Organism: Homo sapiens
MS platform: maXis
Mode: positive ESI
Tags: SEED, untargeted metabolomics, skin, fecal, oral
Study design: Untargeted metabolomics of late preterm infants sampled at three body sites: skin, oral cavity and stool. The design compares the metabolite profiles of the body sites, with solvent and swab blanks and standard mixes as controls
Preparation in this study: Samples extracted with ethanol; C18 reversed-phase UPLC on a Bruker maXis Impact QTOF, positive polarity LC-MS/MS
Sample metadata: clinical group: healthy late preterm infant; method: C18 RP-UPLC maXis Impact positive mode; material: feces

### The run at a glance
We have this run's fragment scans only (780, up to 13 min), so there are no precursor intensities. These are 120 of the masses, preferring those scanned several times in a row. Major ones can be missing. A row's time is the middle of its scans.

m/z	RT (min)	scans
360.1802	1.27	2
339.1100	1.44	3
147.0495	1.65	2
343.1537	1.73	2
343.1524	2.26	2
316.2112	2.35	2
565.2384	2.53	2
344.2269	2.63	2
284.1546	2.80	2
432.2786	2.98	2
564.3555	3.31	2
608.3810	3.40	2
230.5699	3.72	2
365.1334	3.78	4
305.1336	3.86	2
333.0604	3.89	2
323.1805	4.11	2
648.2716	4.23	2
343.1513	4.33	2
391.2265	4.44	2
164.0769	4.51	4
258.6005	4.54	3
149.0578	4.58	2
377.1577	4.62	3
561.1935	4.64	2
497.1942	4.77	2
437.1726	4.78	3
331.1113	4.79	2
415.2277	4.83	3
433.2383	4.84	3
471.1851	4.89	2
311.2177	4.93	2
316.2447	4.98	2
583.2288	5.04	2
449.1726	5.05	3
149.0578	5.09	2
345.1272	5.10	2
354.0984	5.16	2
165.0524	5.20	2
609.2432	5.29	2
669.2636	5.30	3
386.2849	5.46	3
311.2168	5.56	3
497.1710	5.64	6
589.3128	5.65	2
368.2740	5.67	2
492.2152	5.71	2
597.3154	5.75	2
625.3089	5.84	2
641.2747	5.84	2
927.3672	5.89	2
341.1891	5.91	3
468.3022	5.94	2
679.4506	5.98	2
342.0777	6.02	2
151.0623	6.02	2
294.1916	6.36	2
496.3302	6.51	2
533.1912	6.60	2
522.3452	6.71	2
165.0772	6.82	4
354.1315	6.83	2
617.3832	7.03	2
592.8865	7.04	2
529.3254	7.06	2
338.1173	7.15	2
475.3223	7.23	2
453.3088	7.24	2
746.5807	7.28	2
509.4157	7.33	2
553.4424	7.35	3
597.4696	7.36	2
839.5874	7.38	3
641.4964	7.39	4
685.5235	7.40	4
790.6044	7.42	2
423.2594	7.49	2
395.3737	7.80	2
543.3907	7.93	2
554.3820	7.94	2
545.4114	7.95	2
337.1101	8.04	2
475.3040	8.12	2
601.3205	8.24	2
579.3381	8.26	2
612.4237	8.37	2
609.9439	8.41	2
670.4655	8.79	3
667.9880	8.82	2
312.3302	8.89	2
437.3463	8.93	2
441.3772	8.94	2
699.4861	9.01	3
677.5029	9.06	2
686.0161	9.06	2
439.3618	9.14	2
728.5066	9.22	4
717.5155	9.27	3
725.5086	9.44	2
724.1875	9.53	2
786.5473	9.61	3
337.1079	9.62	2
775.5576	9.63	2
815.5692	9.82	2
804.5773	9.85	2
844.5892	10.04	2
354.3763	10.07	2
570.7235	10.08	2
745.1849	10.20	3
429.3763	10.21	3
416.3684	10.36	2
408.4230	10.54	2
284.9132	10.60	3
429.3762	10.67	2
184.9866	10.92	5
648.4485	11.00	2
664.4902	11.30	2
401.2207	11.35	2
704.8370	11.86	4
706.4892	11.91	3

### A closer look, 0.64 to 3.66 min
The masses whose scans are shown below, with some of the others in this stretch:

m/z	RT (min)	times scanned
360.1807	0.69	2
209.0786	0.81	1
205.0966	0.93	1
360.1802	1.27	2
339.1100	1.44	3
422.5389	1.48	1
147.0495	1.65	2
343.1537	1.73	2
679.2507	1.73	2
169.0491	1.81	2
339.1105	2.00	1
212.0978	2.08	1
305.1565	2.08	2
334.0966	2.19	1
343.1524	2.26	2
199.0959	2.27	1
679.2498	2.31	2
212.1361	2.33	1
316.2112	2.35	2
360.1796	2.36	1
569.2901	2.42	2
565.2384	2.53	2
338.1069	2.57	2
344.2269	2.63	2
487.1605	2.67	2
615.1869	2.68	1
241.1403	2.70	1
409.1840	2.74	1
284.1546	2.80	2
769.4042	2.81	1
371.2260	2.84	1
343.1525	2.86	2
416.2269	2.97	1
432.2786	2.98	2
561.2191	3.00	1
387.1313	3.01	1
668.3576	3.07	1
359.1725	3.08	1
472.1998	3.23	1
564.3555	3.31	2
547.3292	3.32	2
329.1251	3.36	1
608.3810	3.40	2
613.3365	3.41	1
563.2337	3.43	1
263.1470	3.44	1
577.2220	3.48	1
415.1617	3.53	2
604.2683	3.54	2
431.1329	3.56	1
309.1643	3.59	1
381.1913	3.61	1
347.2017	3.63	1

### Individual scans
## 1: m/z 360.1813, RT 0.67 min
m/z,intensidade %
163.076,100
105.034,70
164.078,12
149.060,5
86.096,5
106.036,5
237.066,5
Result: Tentatively Di(propylene glycol) dibenzoate, CC(COCC(C)OC(=O)c1ccccc1)OC(=O)c1ccccc1 (C20H22O5, [M+NH4]+). Estimated probability 0.63. Likely class: Benzene and substituted derivatives.
Possible structures for C20H22O5 [M+NH4]+ (probability):
0.63 Di(propylene glycol) dibenzoate, CC(COCC(C)OC(=O)c1ccccc1)OC(=O)c1ccccc1
0.14 2-(2-benzoyloxypropoxy)propyl benzoate, CC(COC(=O)c1ccccc1)OCC(C)OC(=O)c1ccccc1
0.06 2-(1-benzoyloxypropan-2-yloxy)propyl benzoate, CC(COC(=O)c1ccccc1)OC(C)COC(=O)c1ccccc1
0.04 3-(3-benzoyloxypropoxy)propyl benzoate, O=C(OCCCOCCCOC(=O)c1ccccc1)c1ccccc1
0.13 something else

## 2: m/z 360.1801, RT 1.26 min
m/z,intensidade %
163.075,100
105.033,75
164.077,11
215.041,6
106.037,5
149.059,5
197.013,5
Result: Peaks explained: 163.075 C10H11O2+, 105.033 C7H5O+. Tentatively Di(propylene glycol) dibenzoate, CC(COCC(C)OC(=O)c1ccccc1)OC(=O)c1ccccc1 (C20H22O5, [M+NH4]+). Estimated probability 0.63. Likely class: Benzene and substituted derivatives.
Possible structures for C20H22O5 [M+NH4]+ (probability):
0.63 Di(propylene glycol) dibenzoate, CC(COCC(C)OC(=O)c1ccccc1)OC(=O)c1ccccc1
0.14 2-(2-benzoyloxypropoxy)propyl benzoate, CC(COC(=O)c1ccccc1)OCC(C)OC(=O)c1ccccc1
0.06 2-(1-benzoyloxypropan-2-yloxy)propyl benzoate, CC(COC(=O)c1ccccc1)OC(C)COC(=O)c1ccccc1
0.04 3-(3-benzoyloxypropoxy)propyl benzoate, O=C(OCCCOCCCOC(=O)c1ccccc1)c1ccccc1
0.13 something else

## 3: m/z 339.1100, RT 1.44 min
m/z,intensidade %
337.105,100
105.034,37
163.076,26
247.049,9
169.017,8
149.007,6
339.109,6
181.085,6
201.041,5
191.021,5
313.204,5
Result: Tentatively Diethylene glycol dibenzoate, O=C(OCCOCCOC(=O)c1ccccc1)c1ccccc1 (C18H18O5, [M+Na]+). What was isolated is the M+2 isotope of that ion. Estimated probability 0.65.

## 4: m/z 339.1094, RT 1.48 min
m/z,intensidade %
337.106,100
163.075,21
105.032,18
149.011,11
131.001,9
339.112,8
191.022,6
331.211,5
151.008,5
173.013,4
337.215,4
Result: Tentatively Diethylene glycol dibenzoate, O=C(OCCOCCOC(=O)c1ccccc1)c1ccccc1 (C18H18O5, [M+Na]+). What was isolated is the M+2 isotope of that ion. Estimated probability 0.51.

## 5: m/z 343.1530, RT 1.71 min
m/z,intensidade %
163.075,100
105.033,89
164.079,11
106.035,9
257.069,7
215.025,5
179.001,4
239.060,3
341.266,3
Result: Assigned ions: 163.075 C10H11O2+, 105.033 C7H5O+. Tentatively Di(propylene glycol) dibenzoate, CC(COCC(C)OC(=O)c1ccccc1)OC(=O)c1ccccc1 (C20H22O5, [M+H]+). Estimated probability 0.60. Likely class: Benzene and substituted derivatives.
Possible structures for C20H22O5 [M+H]+ (probability):
0.60 Di(propylene glycol) dibenzoate, CC(COCC(C)OC(=O)c1ccccc1)OC(=O)c1ccccc1
0.11 2-(2-benzoyloxypropoxy)propyl benzoate, CC(COC(=O)c1ccccc1)OCC(C)OC(=O)c1ccccc1
0.10 3-(3-benzoyloxypropoxy)propyl benzoate, O=C(OCCCOCCCOC(=O)c1ccccc1)c1ccccc1
0.09 2-(1-benzoyloxypropan-2-yloxy)propyl benzoate, CC(COC(=O)c1ccccc1)OC(C)COC(=O)c1ccccc1
0.10 something else

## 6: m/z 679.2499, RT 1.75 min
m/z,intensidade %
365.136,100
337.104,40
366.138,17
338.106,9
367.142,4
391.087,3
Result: Ranked ion formulas (unconfirmed): C29H43O18+, score 0.10.

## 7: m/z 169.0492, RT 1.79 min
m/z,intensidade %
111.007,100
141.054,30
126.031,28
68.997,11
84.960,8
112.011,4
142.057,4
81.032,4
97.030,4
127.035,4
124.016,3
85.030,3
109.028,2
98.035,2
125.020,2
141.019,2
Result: Assigned ions: 141.054 C7H9O3+, 111.007 C5H3O3+, 68.997 C3HO2+. Tentatively 2,6-Dimethoxyquinone, COC1=CC(=O)C=C(OC)C1=O (C8H8O4, [M+H]+). Estimated probability 0.60. Likely class: Organooxygen compounds.
Possible structures for C8H8O4 [M+H]+ (probability):
0.60 2,6-Dimethoxyquinone, COC1=CC(=O)C=C(OC)C1=O
0.14 2,5-Dimethoxy-1,4-benzoquinone, COC1=CC(=O)C(OC)=CC1=O
0.05 4,5-dimethoxycyclohexa-3,5-diene-1,2-dione, COC1=CC(=O)C(=O)C=C1OC
0.04 3,5-dimethoxycyclohexa-3,5-diene-1,2-dione, COC1=CC(=O)C(=O)C(OC)=C1
0.17 something else

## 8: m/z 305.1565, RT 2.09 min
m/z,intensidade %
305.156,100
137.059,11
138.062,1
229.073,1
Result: [M+Na]+ of C12H26O7, probably Hexaethylene glycol, OCCOCCOCCOCCOCCOCCO. Another ion of the same compound would help confirm this. Estimated probability 0.80.

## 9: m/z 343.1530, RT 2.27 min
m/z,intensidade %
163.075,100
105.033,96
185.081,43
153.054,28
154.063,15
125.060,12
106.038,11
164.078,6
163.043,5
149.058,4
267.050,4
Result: Peaks explained: 185.081 C9H13O4+, 163.075 C10H11O2+, 105.033 C7H5O+. C20H23O5+; most likely C20H22O5 as [M+H]+. No structure assigned. Estimated probability 0.83.

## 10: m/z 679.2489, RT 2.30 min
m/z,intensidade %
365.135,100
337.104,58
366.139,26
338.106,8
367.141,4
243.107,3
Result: Ranked ion formulas (unconfirmed): C29H43O18+, score 0.28.

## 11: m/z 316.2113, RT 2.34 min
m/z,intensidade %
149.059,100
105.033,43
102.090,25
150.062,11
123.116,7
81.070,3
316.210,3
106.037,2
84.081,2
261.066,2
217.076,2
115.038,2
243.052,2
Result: C16H30NO5+; most likely C16H29NO5 as [M+H]+. No structure assigned. This scan alone may not settle the call. Estimated probability 0.85.
Possible structures for C16H29NO5 [M+H]+ (probability):
0.09 COC(=O)CCC(=O)OCCN1C(C)(C)CC(O)CC1(C)C
0.03 CC1(C)CC(OC(=O)CCCC(=O)O)CC(C)(C)N1CCO (in silico)
0.88 something else

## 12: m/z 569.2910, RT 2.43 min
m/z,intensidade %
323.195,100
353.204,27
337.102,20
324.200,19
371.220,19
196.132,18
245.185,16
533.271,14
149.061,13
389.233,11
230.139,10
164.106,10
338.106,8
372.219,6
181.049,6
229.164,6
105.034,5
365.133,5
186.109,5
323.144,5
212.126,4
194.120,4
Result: Ranked ion formulas (unconfirmed): C28H45N2O8S+, score 0.22. Mass differences fit 2 H2O to 533.271, C12H20O10 to 245.185.

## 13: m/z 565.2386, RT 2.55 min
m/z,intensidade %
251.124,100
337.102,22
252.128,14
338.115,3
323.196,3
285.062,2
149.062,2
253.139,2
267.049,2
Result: Assigned product ions: 337.102 C18H18NaO5+, 251.124 C12H20NaO4+. Tentative composition C30H38NaO9+. Estimated probability 0.57.

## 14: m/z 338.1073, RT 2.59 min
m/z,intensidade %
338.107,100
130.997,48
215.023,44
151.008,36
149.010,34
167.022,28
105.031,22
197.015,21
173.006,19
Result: Tentative composition C18H18NaO5+. What was isolated is the M+1 isotope of that ion.

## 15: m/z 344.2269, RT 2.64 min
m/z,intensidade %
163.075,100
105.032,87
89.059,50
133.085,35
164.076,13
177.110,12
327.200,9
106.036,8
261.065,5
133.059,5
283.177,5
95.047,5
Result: Fragments: 163.075 C10H11O2+, 133.085 C6H13O3+, 105.032 C7H5O+, 89.059 C4H9O2+. [M+NH4]+ of C14H30O8, probably heptaethylene glycol, OCCOCCOCCOCCOCCOCCOCCO. Estimated probability 0.89. Likely class: Organooxygen compounds.
Possible structures for C14H30O8 [M+NH4]+ (probability):
0.89 heptaethylene glycol, OCCOCCOCCOCCOCCOCCOCCO
0.11 something else

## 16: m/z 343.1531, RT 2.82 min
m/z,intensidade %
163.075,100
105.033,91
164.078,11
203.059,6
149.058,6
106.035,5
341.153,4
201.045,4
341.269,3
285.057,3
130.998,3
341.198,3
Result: Assigned product ions: 163.075 C10H11O2+, 105.033 C7H5O+. Tentatively Di(propylene glycol) dibenzoate, CC(COCC(C)OC(=O)c1ccccc1)OC(=O)c1ccccc1 (C20H22O5, [M+H]+). Estimated probability 0.60. Likely class: Benzene and substituted derivatives.
Possible structures for C20H22O5 [M+H]+ (probability):
0.60 Di(propylene glycol) dibenzoate, CC(COCC(C)OC(=O)c1ccccc1)OC(=O)c1ccccc1
0.11 2-(2-benzoyloxypropoxy)propyl benzoate, CC(COC(=O)c1ccccc1)OCC(C)OC(=O)c1ccccc1
0.10 3-(3-benzoyloxypropoxy)propyl benzoate, O=C(OCCCOCCCOC(=O)c1ccccc1)c1ccccc1
0.09 2-(1-benzoyloxypropan-2-yloxy)propyl benzoate, CC(COC(=O)c1ccccc1)OC(C)COC(=O)c1ccccc1
0.10 something else

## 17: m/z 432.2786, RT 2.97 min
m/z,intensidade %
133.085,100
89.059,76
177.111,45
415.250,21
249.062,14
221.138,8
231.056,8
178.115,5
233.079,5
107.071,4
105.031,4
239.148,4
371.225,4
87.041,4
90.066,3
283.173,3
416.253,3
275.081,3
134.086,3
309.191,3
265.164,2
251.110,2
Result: Peaks explained: 415.250 C18H39O10+, 177.111 C8H17O4+, 133.085 C6H13O3+, 89.059 C4H9O2+. [M+NH4]+ of C18H38O10, probably Nonaethylene glycol, OCCOCCOCCOCCOCCOCCOCCOCCOCCO. Estimated probability 0.86. Likely class: Organooxygen compounds.
Possible structures for C18H38O10 [M+NH4]+ (probability):
0.86 Nonaethylene glycol, OCCOCCOCCOCCOCCOCCOCCOCCOCCO
0.14 something else

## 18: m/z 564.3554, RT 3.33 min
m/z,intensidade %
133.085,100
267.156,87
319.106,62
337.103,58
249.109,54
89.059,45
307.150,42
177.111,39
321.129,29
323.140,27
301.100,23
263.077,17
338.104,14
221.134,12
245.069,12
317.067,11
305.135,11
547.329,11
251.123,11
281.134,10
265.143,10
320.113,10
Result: Peaks explained: 263.077 C10H15O8+, 177.111 C8H17O4+, 133.085 C6H13O3+, 89.059 C4H9O2+. [M+NH4]+ of C24H50O13, probably dodecaethylene glycol, OCCOCCOCCOCCOCCOCCOCCOCCOCCOCCOCCOCCO.

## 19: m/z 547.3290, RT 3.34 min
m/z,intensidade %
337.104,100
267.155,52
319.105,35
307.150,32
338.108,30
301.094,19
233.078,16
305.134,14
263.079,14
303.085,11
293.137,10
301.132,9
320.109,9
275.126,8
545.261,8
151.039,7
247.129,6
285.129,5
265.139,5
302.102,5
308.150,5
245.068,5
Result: Appears at about the same time as scan 18, and the two masses fit one molecule, C24H50O13, as [M+NH4]+ there and [M+H]+ here. So this ion is probably C24H51O13+.

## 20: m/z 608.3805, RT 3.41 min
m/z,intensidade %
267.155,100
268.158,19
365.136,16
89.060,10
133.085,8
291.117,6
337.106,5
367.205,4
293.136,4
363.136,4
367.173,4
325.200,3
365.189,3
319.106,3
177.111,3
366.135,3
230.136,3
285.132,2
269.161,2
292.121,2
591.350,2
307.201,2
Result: Fragments: 133.085 C6H13O3+, 89.060 C4H9O2+. Tentative composition C26H58NO14+. Much of the strong signal is not assigned to this ion.

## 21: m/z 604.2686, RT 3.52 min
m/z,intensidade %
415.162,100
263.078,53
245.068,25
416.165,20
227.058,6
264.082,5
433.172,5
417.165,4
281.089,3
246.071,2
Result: Tentative composition C30H39N5NaO7+. Another ion of the same compound would help confirm this. Estimated probability 0.72.

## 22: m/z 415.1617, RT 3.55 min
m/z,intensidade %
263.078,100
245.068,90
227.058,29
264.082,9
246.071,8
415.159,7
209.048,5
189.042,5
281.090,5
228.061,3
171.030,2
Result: Tentative composition C19H27O10+. May be an in-source fragment. Estimated probability 0.63.

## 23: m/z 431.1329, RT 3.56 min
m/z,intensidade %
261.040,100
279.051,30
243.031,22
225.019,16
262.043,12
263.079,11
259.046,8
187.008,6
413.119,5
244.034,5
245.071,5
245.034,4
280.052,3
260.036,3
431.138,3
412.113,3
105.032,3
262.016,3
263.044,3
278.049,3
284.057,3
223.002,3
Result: Probably not a sample metabolite as such: iron adduct ion, FeC18H31O8+. Estimated probability 0.68.

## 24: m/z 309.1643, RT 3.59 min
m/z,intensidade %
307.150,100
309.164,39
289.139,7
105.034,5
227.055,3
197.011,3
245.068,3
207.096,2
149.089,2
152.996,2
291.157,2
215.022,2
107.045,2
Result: C15H26NaO5+; most likely C15H26O5 as [M+Na]+. No structure assigned.

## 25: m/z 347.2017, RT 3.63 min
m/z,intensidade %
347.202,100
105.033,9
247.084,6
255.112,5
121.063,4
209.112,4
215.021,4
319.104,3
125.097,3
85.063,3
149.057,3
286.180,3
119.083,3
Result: Tentative composition C22H28NaO2+. Another ion of the same compound would help confirm this.

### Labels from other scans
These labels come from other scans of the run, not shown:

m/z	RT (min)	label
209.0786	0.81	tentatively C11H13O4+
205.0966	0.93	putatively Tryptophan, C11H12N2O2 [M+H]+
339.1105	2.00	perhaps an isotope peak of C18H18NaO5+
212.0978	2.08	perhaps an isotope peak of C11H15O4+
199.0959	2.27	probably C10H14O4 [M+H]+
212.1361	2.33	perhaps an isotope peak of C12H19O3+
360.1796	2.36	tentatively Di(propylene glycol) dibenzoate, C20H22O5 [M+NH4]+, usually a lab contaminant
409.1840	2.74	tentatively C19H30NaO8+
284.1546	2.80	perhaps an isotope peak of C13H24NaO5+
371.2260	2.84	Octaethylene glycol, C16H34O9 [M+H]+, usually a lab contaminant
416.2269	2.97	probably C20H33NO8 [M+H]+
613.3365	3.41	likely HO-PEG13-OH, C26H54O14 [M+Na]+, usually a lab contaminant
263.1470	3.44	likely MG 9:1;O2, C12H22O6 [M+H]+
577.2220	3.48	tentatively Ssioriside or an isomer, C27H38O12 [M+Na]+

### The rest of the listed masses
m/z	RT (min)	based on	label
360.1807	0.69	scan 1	tentatively Di(propylene glycol) dibenzoate, C20H22O5 [M+NH4]+, usually a lab contaminant
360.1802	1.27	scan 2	tentatively Di(propylene glycol) dibenzoate, C20H22O5 [M+NH4]+, usually a lab contaminant
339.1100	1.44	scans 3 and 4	perhaps an isotope peak of C18H18NaO5+
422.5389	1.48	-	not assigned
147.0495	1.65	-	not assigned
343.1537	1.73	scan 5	tentatively Di(propylene glycol) dibenzoate, C20H22O5 [M+H]+, usually a lab contaminant
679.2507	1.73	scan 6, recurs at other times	not assigned (perhaps background, or a peak's tail)
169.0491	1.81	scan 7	tentatively 2,6-Dimethoxyquinone, C8H8O4 [M+H]+
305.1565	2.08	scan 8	likely Hexaethylene glycol, C12H26O7 [M+Na]+, usually a lab contaminant
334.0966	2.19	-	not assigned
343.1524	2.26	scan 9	probably C20H22O5 [M+H]+
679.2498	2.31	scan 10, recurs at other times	not assigned (perhaps background, or a peak's tail)
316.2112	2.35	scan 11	probably C16H29NO5 [M+H]+
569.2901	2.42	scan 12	not assigned
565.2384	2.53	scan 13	tentatively C30H38NaO9+
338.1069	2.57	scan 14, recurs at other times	perhaps an isotope peak of C18H18NaO5+ (perhaps background, or a peak's tail)
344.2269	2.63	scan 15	likely heptaethylene glycol, C14H30O8 [M+NH4]+, usually a lab contaminant
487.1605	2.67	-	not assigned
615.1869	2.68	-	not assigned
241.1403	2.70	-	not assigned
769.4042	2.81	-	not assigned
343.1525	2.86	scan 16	tentatively Di(propylene glycol) dibenzoate, C20H22O5 [M+H]+, usually a lab contaminant
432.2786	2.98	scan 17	likely Nonaethylene glycol, C18H38O10 [M+NH4]+, usually a lab contaminant
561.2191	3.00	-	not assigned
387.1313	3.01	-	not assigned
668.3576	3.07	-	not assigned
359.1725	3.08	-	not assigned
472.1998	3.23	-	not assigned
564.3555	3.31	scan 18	likely dodecaethylene glycol, C24H50O13 [M+NH4]+, usually a lab contaminant
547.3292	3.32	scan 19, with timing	probably [M+H]+ of the molecule that gives 564.3555 (likely dodecaethylene glycol), usually a lab contaminant
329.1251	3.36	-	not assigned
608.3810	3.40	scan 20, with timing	probably [M+NH4]+ of the molecule that gives 613.3365 (likely HO-PEG13-OH), usually a lab contaminant
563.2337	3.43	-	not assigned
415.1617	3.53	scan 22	tentatively C19H27O10+
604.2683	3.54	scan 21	tentatively C30H39N5NaO7+
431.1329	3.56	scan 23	probably an iron adduct ion
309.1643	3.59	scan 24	probably C15H26O5 [M+Na]+
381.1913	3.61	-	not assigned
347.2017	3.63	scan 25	tentatively C22H28NaO2+

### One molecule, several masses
- At 3.31 min, 2 masses probably come from one molecule, likely dodecaethylene glycol (C24H50O13), usually a lab contaminant: 564.3555 [M+NH4]+ and 547.3292 [M+H]+.
- At 3.41 min, 2 masses probably come from one molecule, likely HO-PEG13-OH (C26H54O14), usually a lab contaminant: 613.3365 [M+Na]+ and 608.3810 [M+NH4]+.